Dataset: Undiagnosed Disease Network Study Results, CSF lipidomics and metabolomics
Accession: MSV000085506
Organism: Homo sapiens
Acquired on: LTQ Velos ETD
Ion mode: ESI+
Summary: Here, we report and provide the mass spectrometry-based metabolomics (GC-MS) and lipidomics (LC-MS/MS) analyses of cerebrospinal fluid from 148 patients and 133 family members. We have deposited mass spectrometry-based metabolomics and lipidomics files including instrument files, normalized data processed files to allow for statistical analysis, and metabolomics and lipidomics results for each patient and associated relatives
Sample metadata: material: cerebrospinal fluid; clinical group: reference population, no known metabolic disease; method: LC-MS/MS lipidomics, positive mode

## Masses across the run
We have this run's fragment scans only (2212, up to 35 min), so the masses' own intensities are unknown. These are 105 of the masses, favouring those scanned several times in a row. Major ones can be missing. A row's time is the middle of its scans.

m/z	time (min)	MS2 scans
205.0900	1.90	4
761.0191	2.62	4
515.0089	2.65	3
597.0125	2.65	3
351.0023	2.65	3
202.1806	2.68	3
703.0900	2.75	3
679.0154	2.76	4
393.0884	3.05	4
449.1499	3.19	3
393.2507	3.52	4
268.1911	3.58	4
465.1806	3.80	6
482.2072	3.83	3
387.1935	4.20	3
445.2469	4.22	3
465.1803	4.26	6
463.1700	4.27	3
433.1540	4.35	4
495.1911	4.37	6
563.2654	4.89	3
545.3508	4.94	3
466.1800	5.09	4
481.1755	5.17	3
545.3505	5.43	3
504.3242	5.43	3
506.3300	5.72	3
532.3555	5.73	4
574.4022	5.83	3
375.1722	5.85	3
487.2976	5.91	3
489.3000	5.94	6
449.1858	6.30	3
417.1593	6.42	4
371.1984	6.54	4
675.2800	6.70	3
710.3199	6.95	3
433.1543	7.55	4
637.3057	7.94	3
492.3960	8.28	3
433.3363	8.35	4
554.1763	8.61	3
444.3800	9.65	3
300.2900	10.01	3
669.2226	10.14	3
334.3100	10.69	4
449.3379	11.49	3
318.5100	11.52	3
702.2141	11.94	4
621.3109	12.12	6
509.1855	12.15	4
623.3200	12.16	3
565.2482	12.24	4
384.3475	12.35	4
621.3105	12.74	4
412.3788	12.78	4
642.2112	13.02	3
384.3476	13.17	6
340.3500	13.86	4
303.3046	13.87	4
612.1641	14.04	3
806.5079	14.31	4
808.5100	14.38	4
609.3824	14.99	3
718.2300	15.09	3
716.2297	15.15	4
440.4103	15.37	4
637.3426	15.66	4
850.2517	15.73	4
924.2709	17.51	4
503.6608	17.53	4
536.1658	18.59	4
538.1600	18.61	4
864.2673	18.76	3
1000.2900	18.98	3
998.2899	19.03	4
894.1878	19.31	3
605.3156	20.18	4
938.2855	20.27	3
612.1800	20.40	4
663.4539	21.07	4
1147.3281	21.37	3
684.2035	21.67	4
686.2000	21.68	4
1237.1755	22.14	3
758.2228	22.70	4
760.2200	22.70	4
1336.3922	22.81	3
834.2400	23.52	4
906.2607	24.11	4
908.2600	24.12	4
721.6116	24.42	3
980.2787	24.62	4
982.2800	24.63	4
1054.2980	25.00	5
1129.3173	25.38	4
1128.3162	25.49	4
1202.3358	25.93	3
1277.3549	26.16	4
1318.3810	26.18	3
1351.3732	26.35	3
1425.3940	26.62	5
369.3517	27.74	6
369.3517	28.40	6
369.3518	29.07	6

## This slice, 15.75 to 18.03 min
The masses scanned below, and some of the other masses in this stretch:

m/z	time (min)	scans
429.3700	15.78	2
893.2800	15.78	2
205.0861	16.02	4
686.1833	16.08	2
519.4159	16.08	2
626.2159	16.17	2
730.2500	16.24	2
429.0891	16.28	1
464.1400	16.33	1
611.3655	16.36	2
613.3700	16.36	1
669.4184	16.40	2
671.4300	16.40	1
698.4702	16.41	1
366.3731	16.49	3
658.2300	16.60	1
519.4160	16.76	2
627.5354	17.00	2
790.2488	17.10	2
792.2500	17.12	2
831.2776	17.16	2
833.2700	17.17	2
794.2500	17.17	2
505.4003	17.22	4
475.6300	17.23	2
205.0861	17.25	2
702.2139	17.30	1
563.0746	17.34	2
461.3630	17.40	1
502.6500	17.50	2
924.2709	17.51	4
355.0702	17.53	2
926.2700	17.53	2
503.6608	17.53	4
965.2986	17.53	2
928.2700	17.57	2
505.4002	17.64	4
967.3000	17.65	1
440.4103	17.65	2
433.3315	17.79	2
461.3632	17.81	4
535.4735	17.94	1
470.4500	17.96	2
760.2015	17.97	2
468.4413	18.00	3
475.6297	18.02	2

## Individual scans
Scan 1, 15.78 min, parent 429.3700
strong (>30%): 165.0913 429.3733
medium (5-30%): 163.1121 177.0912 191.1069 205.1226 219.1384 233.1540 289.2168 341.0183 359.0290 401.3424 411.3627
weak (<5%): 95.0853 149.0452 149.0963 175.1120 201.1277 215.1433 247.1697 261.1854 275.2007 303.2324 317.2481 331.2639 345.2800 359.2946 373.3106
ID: Composition C29H49O2+; not identified further. Likely class: Prenol lipids.
Ranked candidates for C29H48O2 [M+H]+:
- 0.26 Cc1c(C)c2c(c(C)c1O)CCC(C)(C=CCC(C)CCCC(C)CCCC(C)C)O2
- 0.74 other
Peak assignments:
- 429.3733 C29H49O2+ (precursor)
- 411.3627 C29H47O+ (H2O lost)
- 401.3424 C27H45O2+ (C2H4 lost)
- 303.2324 C20H31O2+
- 289.2168 C19H29O2+
- 275.2007 C18H27O2+
- 247.1697 C16H23O2+
- 233.1540 C15H21O2+
- 219.1384 C14H19O2+
- 205.1226 C13H17O2+
- 191.1069 C12H15O2+
- 177.0912 C11H13O2+
- 175.1120 C12H15O+
- 165.0913 C10H13O2+
- 163.1121 C11H15O+
- 149.0963 C10H13O+

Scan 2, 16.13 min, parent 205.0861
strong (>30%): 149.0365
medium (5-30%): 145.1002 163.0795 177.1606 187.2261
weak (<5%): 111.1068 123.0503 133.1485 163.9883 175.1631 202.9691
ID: Best ion formula, uncertain: C12H13O3+. A better scan would help confirm this. Some main peaks are unassigned, so the spectrum may be mixed.

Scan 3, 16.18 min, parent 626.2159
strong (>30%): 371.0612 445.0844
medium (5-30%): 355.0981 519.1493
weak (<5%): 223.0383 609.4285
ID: Likely siloxane background ion. A better scan would help confirm this.

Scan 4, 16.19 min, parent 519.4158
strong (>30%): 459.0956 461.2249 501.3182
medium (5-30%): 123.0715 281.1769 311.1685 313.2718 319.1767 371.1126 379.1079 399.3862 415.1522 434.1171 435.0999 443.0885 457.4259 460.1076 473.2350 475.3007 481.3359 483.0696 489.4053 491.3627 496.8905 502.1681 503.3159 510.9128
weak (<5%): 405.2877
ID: Best ion formula, uncertain: C31H55N2O4+. A better scan would help confirm this. Some main peaks are unassigned, so the spectrum may be mixed.

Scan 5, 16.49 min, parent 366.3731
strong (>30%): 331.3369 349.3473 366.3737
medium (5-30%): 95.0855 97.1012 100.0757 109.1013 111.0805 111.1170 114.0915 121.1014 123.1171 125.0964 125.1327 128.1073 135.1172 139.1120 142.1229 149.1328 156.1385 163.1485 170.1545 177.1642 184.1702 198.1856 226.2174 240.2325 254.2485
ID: Likely formula C24H47NO ([M+H]+, ion C24H48NO+). Likely class: Fatty Acyls.
Peak assignments:
- 366.3737 C24H48NO+ (precursor)
- 349.3473 C24H45O+ (NH3 lost)
- 331.3369 C24H43+ (H2O + NH3 lost)
- 254.2485 C16H32NO+
- 240.2325 C15H30NO+
- 226.2174 C14H28NO+
- 198.1856 C12H24NO+
- 184.1702 C11H22NO+
- 177.1642 C13H21+
- 170.1545 C10H20NO+
- 163.1485 C12H19+
- 156.1385 C9H18NO+
- 149.1328 C11H17+
- 142.1229 C8H16NO+
- 139.1120 C9H15O+
- 135.1172 C10H15+
- 128.1073 C7H14NO+
- 125.1327 C9H17+
- 125.0964 C8H13O+
- 123.1171 C9H15+
- 121.1014 C9H13+
- 114.0915 C6H12NO+
- 111.1170 C8H15+
- 111.0805 C7H11O+
- 109.1013 C8H13+
- 100.0757 C5H10NO+
- 97.1012 C7H13+
- 95.0855 C7H11+

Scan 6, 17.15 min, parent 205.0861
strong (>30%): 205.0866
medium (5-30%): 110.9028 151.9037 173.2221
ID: Best ion formula, uncertain: C12H13O3+.

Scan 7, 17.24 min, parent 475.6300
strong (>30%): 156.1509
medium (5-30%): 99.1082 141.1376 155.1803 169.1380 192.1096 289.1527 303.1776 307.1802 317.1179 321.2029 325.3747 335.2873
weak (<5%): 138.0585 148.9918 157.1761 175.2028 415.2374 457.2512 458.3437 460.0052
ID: Fragments with one fitting formula: 155.1803 C11H23+, 141.1376 C8H17N2+.

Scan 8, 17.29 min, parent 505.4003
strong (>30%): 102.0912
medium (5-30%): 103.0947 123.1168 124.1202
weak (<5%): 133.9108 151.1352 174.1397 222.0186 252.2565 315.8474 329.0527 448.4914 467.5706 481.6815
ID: Best ion formula, uncertain: C30H53N2O4+. A better scan would help confirm this.
Peak assignments:
- 123.1168 C9H15+
- 102.0912 C5H12NO+

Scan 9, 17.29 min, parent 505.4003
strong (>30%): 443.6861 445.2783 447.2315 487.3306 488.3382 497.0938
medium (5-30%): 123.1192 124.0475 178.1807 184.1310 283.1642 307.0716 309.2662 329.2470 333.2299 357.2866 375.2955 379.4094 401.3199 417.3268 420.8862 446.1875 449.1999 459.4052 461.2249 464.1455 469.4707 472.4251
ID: Best ion formula, uncertain: C30H53N2O4+. A better scan would help confirm this.

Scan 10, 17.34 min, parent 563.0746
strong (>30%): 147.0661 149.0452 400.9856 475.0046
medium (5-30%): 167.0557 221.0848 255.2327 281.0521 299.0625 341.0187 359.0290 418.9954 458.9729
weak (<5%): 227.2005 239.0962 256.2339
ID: Likely siloxane background ion.

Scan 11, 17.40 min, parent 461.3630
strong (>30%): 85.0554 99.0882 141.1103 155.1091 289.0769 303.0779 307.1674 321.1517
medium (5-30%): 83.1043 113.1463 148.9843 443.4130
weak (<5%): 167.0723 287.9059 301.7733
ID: Best ion formula, uncertain: C29H49O4+. A better scan would help confirm this. Some main peaks are unassigned, so the spectrum may be mixed.

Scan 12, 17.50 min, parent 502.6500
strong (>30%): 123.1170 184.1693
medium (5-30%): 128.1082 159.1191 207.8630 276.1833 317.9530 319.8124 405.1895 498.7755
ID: Fragments with one fitting formula: 128.1082 C7H14NO+, 123.1170 C9H15+.

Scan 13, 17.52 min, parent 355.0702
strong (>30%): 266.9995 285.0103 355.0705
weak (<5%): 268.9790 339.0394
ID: Likely siloxane background ion.

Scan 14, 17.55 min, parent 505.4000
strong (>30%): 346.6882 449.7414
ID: Best ion formula, uncertain: C30H53N2O4+. A better scan would help confirm this.

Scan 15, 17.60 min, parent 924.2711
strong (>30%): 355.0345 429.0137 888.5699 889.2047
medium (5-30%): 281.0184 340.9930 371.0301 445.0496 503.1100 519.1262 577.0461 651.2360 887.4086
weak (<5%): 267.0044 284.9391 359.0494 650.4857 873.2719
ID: Likely siloxane background ion. A better scan would help confirm this.

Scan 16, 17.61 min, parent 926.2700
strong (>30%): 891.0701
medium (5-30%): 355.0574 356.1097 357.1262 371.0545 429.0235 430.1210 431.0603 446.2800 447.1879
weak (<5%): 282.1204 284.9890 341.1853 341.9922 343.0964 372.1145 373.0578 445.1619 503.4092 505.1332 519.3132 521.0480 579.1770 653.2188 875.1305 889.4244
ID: Likely siloxane background ion. A better scan would help confirm this.

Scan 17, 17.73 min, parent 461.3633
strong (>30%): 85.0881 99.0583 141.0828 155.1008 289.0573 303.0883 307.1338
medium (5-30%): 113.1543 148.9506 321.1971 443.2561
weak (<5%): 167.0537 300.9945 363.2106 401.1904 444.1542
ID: Composition C29H49O4+; not identified further. A better scan would help confirm this. Some main peaks are unassigned, so the spectrum may be mixed.

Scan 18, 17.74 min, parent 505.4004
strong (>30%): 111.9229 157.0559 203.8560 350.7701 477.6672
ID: Best ion formula, uncertain: C30H53N2O4+. A better scan would help confirm this.

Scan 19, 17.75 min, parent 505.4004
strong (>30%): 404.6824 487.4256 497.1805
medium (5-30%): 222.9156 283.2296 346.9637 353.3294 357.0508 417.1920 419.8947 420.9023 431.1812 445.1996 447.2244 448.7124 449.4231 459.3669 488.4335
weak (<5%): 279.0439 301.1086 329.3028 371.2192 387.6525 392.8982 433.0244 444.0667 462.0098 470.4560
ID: Best ion formula, uncertain: C30H53N2O4+. A better scan would help confirm this.

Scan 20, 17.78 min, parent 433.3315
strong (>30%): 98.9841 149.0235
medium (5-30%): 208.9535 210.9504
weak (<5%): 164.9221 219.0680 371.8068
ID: Best ion formula, uncertain: C27H45O4+.
Ranked candidates for C27H44O4 [M+H]+:
- 0.16 2-O-decyl 1-O-nonyl benzene-1,2-dicarboxylate, CCCCCCCCCCOC(=O)c1ccccc1C(=O)OCCCCCCCCC
- 0.84 other
Peak assignments:
- 149.0235 C8H5O3+

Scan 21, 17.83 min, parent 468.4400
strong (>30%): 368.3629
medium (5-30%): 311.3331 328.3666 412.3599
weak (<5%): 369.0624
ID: Best ion formula, uncertain: C29H58NO3+. A better scan would help confirm this.
Peak assignments:
- 311.3331 C21H43O+

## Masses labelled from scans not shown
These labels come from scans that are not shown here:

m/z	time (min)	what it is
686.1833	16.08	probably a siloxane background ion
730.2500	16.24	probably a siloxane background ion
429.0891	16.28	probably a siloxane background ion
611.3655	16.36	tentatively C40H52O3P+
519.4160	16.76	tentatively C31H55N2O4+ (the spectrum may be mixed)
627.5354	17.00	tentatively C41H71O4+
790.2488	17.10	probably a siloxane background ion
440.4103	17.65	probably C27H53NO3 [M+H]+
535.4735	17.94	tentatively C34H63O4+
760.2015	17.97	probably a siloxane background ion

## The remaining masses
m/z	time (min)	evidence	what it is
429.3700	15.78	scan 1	C29H49O2+
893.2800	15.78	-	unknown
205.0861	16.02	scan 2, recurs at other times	tentatively C12H13O3+ (the spectrum may be mixed) (perhaps background, or a peak's tail)
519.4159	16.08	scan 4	tentatively C31H55N2O4+ (the spectrum may be mixed)
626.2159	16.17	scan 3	probably a siloxane background ion
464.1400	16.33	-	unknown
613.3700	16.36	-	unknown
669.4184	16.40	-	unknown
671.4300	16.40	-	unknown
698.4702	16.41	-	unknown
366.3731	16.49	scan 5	probably C24H47NO [M+H]+
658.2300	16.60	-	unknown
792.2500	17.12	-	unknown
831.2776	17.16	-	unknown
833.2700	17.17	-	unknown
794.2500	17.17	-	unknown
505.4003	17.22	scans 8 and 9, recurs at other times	tentatively C30H53N2O4+ (perhaps background, or a peak's tail)
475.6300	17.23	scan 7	unknown
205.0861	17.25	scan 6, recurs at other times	tentatively C12H13O3+ (perhaps background, or a peak's tail)
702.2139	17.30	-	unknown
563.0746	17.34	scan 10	probably a siloxane background ion
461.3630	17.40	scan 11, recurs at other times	tentatively C29H49O4+ (the spectrum may be mixed) (perhaps background, or a peak's tail)
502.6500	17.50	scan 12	unknown
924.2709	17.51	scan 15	probably a siloxane background ion
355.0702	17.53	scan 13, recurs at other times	probably a siloxane background ion (perhaps background, or a peak's tail)
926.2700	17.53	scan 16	probably a siloxane background ion
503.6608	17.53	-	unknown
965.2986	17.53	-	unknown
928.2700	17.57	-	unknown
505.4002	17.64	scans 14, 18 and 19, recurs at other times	tentatively C30H53N2O4+ (perhaps background, or a peak's tail)
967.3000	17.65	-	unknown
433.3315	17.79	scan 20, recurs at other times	tentatively C27H45O4+ (perhaps background, or a peak's tail)
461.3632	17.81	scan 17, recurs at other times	probably C29H49O4+ (the spectrum may be mixed) (perhaps background, or a peak's tail)
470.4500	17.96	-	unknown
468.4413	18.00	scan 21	tentatively C29H58NO3+
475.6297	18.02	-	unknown